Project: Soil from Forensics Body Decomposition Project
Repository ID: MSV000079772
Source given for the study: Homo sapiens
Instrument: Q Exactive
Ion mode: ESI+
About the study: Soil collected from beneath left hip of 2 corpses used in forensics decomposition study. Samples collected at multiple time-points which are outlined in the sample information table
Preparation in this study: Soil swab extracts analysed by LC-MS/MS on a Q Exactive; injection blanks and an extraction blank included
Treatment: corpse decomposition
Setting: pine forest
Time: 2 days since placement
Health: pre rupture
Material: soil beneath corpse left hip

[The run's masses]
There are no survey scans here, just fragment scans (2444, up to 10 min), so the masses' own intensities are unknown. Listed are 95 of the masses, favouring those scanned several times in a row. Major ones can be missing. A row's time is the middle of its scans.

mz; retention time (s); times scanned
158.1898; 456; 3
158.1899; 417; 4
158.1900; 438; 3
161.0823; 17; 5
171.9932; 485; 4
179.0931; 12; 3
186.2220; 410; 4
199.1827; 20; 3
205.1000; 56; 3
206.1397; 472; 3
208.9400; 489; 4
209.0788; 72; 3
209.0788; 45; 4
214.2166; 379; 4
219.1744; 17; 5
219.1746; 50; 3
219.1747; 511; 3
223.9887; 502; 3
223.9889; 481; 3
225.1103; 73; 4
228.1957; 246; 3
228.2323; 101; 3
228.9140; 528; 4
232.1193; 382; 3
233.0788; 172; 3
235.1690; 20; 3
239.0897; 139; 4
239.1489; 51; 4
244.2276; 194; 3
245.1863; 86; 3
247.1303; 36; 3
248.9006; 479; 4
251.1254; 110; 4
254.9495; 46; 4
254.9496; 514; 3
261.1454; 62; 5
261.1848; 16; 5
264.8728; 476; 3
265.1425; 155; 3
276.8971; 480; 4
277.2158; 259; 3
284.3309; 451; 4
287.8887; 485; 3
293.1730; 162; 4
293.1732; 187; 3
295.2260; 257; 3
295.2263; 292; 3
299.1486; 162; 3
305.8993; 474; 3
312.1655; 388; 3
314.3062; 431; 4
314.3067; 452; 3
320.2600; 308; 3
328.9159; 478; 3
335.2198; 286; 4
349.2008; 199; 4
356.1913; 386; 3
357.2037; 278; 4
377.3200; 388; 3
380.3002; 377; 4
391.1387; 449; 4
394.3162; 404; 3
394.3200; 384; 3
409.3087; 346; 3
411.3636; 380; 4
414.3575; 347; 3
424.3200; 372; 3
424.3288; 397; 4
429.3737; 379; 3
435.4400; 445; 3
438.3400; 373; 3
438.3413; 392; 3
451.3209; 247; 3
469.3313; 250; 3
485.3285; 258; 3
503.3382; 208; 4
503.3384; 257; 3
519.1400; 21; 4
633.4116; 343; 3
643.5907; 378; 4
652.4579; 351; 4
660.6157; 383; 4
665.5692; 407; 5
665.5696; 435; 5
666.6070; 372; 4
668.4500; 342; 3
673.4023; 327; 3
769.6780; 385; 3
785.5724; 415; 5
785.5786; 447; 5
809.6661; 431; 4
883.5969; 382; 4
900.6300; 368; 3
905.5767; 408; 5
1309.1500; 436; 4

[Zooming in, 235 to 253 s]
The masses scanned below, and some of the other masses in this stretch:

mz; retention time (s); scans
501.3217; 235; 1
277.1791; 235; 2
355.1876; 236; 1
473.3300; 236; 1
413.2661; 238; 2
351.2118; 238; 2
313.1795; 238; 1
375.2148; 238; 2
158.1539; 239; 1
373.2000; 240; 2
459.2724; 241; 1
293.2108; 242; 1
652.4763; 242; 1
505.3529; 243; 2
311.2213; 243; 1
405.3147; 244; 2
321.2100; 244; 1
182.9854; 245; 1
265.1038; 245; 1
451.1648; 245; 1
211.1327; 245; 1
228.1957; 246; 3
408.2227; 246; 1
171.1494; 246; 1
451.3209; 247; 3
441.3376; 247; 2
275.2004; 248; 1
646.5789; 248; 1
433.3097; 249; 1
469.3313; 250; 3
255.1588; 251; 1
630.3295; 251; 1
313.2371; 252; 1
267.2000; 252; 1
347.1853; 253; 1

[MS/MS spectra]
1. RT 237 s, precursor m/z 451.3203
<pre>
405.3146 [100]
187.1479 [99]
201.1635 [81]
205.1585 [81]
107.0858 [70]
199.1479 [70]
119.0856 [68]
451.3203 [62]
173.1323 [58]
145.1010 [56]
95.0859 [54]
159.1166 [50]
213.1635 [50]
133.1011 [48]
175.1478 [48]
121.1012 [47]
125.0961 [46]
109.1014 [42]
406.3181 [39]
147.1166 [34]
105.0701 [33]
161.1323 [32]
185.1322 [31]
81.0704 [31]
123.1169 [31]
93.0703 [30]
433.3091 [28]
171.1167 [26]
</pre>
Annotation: The ion is C30H43O3+. Class: Prenol lipids.
Assigned peaks: 451.3203 = C30H43O3+ precursor; 433.3091 = C30H41O2+ (loss of H2O); 405.3146 = C29H41O+ (loss of CH2O2); 213.1635 = C16H21+; 205.1585 = C14H21O+; 201.1635 = C15H21+; 199.1479 = C15H19+; 187.1479 = C14H19+; 185.1322 = C14H17+; 175.1478 = C13H19+; 173.1323 = C13H17+; 171.1167 = C13H15+; 161.1323 = C12H17+; 159.1166 = C12H15+; 147.1166 = C11H15+; 145.1010 = C11H13+; 133.1011 = C10H13+; 125.0961 = C8H13O+; 123.1169 = C9H15+; 119.0856 = C9H11+; 109.1014 = C8H13+; 107.0858 = C8H11+; 105.0701 = C8H9+; 95.0859 = C7H11+; 93.0703 = C7H9+; 81.0704 = C6H9+

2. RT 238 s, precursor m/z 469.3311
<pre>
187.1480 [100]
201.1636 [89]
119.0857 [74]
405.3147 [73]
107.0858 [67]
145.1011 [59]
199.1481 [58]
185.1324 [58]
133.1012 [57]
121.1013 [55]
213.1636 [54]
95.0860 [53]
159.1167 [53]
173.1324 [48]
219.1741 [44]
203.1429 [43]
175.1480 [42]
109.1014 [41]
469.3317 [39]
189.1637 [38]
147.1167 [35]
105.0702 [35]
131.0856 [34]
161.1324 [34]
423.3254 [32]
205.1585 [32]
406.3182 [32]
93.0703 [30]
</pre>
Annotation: Level 3: related to the [M+H]+ ion of a known compound, C=C(C)C1CCC2(C(=O)O)CCC3(C)C(CCC4C5(C)CCC(=O)C(C)(C)C5C(O)CC43C)C12, with -H2 (-2.0157 Da). Ion C30H45O4+, neutral C30H44O4. Probably two fewer hydrogens (one more ring or double bond); the site is not known. Treat the relationship as a lead only.
Assigned peaks: 469.3317 = C30H45O4+ precursor; 405.3147 = C29H41O+ (loss of CH2O2 + H2O); 219.1741 = C15H23O+; 213.1636 = C16H21+; 205.1585 = C14H21O+; 203.1429 = C14H19O+; 201.1636 = C15H21+; 199.1481 = C15H19+; 189.1637 = C14H21+; 187.1480 = C14H19+; 185.1324 = C14H17+; 175.1480 = C13H19+; 173.1324 = C13H17+; 161.1324 = C12H17+; 159.1167 = C12H15+; 147.1167 = C11H15+; 145.1011 = C11H13+; 133.1012 = C10H13+; 131.0856 = C10H11+; 119.0857 = C9H11+; 109.1014 = C8H13+; 107.0858 = C8H11+; 105.0702 = C8H9+; 95.0860 = C7H11+; 93.0703 = C7H9+

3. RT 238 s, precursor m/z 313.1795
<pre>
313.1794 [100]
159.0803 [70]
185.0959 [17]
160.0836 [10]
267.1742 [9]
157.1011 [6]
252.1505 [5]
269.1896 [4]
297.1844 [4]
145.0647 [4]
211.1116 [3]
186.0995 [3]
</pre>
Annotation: The ion is C20H25O3+. Class: Prenol lipids.
Assigned peaks: 313.1794 = C20H25O3+ precursor; 269.1896 = C19H25O+ (loss of CO2); 267.1742 = C19H23O+ (loss of CH2O2); 211.1116 = C15H15O+; 185.0959 = C13H13O+; 159.0803 = C11H11O+; 157.1011 = C12H13+; 145.0647 = C10H9O+

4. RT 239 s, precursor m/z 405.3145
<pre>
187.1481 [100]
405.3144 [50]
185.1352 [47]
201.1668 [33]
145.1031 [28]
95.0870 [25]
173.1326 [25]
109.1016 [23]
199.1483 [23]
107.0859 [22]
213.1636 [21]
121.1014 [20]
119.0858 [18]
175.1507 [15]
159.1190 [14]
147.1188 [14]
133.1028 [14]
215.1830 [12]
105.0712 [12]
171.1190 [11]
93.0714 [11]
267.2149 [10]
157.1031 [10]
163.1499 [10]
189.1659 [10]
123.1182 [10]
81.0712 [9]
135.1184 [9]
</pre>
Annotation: Low-mass fragments fit 173.1326 C13H17+, 119.0858 C9H11+, 109.1016 C8H13+, 107.0859 C8H11+.

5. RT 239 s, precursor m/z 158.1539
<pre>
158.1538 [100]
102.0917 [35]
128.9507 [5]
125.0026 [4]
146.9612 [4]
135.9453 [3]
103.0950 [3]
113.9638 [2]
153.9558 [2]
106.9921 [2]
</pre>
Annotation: C9H20NO+; most likely C9H19NO as [M+H]+. No structure assigned.
Assigned peaks: 158.1538 = C9H20NO+ precursor; 102.0917 = C5H12NO+ (loss of C4H8)

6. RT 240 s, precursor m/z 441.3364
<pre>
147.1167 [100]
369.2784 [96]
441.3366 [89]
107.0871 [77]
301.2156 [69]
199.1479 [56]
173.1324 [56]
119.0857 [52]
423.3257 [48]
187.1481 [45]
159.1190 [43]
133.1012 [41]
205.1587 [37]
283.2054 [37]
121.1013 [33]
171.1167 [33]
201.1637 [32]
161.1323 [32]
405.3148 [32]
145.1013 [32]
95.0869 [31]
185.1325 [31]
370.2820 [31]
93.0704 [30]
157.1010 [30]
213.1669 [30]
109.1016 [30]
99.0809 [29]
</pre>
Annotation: The ion is C29H45O3+.
Assigned peaks: 441.3366 = C29H45O3+ precursor; 423.3257 = C29H43O2+ (loss of H2O); 405.3148 = C29H41O+ (loss of 2 H2O); 369.2784 = C25H37O2+ (loss of C4H8O); 301.2156 = C20H29O2+; 283.2054 = C20H27O+; 205.1587 = C14H21O+; 201.1637 = C15H21+; 199.1479 = C15H19+; 187.1481 = C14H19+; 185.1325 = C14H17+; 173.1324 = C13H17+; 171.1167 = C13H15+; 161.1323 = C12H17+; 157.1010 = C12H13+; 147.1167 = C11H15+; 145.1013 = C11H13+; 133.1012 = C10H13+; 119.0857 = C9H11+; 109.1016 = C8H13+; 99.0809 = C6H11O+; 93.0704 = C7H9+

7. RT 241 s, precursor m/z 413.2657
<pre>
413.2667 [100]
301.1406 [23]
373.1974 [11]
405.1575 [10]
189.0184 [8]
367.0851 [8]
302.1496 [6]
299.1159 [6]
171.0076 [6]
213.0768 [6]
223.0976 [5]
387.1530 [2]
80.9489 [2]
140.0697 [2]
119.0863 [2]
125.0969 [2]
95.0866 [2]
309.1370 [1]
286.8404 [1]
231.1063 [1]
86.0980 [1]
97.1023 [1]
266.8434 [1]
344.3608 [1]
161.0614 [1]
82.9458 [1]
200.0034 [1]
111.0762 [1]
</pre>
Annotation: Tentatively Diisooctyl phthalate, CC(C)CCCCCOC(=O)c1ccccc1C(=O)OCCCCCC(C)C or a related isomer (C24H38O4, [M+Na]+).

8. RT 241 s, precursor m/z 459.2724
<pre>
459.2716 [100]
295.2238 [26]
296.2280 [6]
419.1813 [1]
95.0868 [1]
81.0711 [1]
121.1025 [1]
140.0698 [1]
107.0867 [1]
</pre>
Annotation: C25H40NaO6+; most likely C25H40O6 as [M+Na]+. No structure assigned.
Assigned peaks: 459.2716 = C25H40NaO6+ precursor; 295.2238 = C16H32NaO3+; 107.0867 = C8H11+; 95.0868 = C7H11+

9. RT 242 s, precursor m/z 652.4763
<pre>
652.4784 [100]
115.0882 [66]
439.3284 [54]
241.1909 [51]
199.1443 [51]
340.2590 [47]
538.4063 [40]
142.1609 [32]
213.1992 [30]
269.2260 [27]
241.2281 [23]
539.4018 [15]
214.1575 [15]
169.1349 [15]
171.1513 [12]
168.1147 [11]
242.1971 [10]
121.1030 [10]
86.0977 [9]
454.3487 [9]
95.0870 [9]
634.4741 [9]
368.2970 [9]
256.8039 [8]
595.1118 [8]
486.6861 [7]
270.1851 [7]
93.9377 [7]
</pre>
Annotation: Low-mass fragments fit 169.1349 C9H17N2O+.

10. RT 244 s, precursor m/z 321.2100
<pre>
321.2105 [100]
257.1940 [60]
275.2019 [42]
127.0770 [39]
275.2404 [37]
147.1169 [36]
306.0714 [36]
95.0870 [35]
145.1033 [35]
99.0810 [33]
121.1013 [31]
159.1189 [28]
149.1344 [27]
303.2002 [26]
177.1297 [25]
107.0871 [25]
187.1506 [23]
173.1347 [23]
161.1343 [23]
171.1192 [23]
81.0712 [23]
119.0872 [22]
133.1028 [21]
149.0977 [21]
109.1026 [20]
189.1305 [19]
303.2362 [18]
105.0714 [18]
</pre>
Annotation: Neutral losses: H2O to 303.2002, CH2O2 + H2O to 257.1940. Low-mass fragments fit 147.1169 C11H15+, 99.0810 C6H11O+.

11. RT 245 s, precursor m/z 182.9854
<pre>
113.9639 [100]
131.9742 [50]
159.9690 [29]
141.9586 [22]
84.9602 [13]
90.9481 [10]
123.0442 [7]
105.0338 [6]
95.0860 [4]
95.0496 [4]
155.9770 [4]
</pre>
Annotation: Reads as inorganic or metal-containing ion.

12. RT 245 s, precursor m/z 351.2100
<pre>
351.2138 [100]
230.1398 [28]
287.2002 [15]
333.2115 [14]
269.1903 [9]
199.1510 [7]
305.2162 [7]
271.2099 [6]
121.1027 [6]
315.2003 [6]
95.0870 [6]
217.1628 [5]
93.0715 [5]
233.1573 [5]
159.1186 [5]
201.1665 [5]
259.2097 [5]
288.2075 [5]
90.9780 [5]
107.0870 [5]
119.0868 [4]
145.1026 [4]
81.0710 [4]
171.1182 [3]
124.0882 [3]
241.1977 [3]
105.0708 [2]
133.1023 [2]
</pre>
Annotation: Low-mass fragments fit 171.1182 C13H15+, 133.1023 C10H13+, 105.0708 C8H9+, 81.0710 C6H9+.

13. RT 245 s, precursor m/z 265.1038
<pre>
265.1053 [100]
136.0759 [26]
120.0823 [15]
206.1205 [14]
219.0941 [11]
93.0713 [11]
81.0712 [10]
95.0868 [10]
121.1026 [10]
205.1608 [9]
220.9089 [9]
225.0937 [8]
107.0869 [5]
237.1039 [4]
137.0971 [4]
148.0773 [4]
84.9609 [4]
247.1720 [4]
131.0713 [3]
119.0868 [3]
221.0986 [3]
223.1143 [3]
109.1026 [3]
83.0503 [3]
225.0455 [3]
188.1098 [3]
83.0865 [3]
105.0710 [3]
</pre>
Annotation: Low-mass fragments fit 137.0971 C9H13O+, 131.0713 C6H11O3+, 105.0710 C8H9+, 83.0865 C6H11+.

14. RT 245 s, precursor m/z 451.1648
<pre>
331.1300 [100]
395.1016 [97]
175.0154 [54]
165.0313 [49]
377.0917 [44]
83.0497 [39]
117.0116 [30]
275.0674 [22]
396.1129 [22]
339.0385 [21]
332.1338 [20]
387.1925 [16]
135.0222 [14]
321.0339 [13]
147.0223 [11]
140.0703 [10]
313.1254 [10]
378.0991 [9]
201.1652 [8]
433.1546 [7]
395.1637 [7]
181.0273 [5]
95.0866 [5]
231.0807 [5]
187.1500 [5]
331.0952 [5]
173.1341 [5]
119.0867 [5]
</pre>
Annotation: Tentative composition C19H33O8P2+.
Assigned peaks: 433.1546 = C19H31O7P2+ (loss of H2O); 396.1129 = C15H26O8P2+•; 395.1016 = C15H25O8P2+ (loss of C4H8); 377.0917 = C15H23O7P2+ (loss of C4H10O); 339.0385 = C11H17O8P2+; 231.0807 = C17H11O+; 201.1652 = C15H21+; 181.0273 = C5H10O5P+; 175.0154 = C6H8O4P+; 165.0313 = C5H10O4P+; 119.0867 = C9H11+; 95.0866 = C7H11+; 83.0497 = C5H7O+

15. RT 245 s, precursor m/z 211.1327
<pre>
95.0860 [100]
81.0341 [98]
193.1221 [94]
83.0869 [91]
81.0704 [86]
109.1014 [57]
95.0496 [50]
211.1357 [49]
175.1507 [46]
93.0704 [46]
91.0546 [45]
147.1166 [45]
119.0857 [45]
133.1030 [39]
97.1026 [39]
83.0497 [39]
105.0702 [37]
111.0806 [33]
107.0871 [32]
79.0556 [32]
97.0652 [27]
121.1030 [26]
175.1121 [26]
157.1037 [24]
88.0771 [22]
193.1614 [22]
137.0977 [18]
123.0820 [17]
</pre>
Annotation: C12H19O3+; most likely C12H18O3 as [M+H]+. No structure assigned.
Assigned peaks: 211.1357 = C12H19O3+ precursor; 193.1221 = C12H17O2+ (loss of H2O); 175.1121 = C12H15O+ (loss of 2 H2O); 147.1166 = C11H15+ (loss of CH2O2 + H2O); 119.0857 = C9H11+ (loss of C3H8O3); 111.0806 = C7H11O+; 109.1014 = C8H13+; 105.0702 = C8H9+; 97.0652 = C6H9O+; 95.0860 = C7H11+; 95.0496 = C6H7O+; 93.0704 = C7H9+; 91.0546 = C7H7+; 83.0497 = C5H7O+; 81.0704 = C6H9+; 81.0341 = C5H5O+
Candidates for C12H18O3 [M+H]+, with the chance of each: 2-furan-octanoic acid, O=C(O)CCCCCCCc1ccco1: 0.11; other: 0.89

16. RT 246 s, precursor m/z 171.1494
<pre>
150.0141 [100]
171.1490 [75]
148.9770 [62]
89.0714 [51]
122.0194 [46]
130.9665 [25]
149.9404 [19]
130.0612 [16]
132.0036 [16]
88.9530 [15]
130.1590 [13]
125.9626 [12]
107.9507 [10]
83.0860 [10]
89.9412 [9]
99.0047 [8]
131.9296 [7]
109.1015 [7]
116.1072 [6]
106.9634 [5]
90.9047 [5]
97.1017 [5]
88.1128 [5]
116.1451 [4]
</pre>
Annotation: Tentative composition C9H19N2O+. The call may need more than this one scan. Much of the strong signal is not assigned to this ion.

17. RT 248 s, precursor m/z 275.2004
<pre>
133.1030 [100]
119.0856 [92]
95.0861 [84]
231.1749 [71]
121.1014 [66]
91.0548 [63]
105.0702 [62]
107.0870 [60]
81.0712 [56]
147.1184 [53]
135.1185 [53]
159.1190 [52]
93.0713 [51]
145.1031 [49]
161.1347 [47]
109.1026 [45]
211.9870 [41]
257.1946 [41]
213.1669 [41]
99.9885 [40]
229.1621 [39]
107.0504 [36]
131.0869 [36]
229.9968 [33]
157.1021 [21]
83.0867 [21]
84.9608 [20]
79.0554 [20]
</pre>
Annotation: Low-mass fragments fit 157.1021 C12H13+, 119.0856 C9H11+, 107.0504 C7H7O+, 105.0702 C8H9+, 95.0861 C7H11+, 91.0548 C7H7+, 83.0867 C6H11+, 79.0554 C6H7+. Commonly read as 91.0548 (benzyl or tropylium), though other structures fit.

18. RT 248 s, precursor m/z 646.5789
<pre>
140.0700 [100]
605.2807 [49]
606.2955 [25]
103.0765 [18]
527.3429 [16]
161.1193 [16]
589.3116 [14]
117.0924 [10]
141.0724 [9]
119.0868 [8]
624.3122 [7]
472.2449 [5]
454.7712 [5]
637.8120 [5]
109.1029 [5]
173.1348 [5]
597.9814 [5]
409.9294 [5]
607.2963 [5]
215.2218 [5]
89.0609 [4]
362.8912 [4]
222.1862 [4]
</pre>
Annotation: Low-mass fragments fit 119.0868 C9H11+, 103.0765 C5H11O2+.

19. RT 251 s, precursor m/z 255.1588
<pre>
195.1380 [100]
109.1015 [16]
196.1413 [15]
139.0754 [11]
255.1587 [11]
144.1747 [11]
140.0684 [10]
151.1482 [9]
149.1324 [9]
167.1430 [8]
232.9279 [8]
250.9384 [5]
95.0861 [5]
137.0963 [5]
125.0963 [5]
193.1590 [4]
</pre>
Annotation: C14H23O4+; most likely C14H22O4 as [M+H]+. No structure assigned.
Assigned peaks: 255.1587 = C14H23O4+ precursor; 195.1380 = C12H19O2+ (loss of C2H4O2); 193.1590 = C13H21O+ (loss of CH2O3); 167.1430 = C11H19O+ (loss of C3H4O3); 151.1482 = C11H19+; 149.1324 = C11H17+; 139.0754 = C8H11O2+; 137.0963 = C9H13O+; 125.0963 = C8H13O+; 109.1015 = C8H13+; 95.0861 = C7H11+

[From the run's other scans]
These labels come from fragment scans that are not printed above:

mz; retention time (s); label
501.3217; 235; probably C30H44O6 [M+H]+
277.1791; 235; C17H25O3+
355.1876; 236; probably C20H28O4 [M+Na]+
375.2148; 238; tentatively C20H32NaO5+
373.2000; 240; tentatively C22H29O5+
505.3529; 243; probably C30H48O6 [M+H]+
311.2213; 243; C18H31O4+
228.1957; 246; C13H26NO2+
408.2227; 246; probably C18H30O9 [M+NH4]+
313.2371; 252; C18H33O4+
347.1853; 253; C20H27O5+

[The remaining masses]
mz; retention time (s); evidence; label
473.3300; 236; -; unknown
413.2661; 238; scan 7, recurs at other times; tentatively Diisooctyl phthalate or an isomer, C24H38O4 [M+Na]+, usually a lab contaminant (perhaps background, or a peak's tail)
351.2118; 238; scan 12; unknown
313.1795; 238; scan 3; C20H25O3+
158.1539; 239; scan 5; probably C9H19NO [M+H]+
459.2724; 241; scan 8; probably C25H40O6 [M+Na]+
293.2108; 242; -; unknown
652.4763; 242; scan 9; unknown
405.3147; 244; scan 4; unknown
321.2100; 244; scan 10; unknown
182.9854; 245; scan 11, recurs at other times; probably an inorganic or metal-containing ion (perhaps background, or a peak's tail)
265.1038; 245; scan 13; unknown
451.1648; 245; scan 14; tentatively C19H33O8P2+
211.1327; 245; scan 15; probably C12H18O3 [M+H]+
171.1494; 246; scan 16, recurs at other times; tentatively C9H19N2O+ (the spectrum may be mixed) (perhaps background, or a peak's tail)
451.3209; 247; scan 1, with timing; probably [M+H-H2O]+ of the molecule that gives 469.3313 (C30H44O4)
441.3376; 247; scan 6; C29H45O3+
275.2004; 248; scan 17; unknown
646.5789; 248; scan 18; unknown
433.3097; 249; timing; probably [M+H-2H2O]+ of the molecule that gives 469.3313 (C30H44O4)
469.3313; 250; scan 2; probably C30H44O4 [M+H]+
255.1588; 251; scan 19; probably C14H22O4 [M+H]+
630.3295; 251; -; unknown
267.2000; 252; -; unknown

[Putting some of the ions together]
- At 250 s, 3 masses probably come from one molecule, C30H44O4: 469.3313 [M+H]+, 451.3209 [M+H-H2O]+ and 433.3097 [M+H-2H2O]+.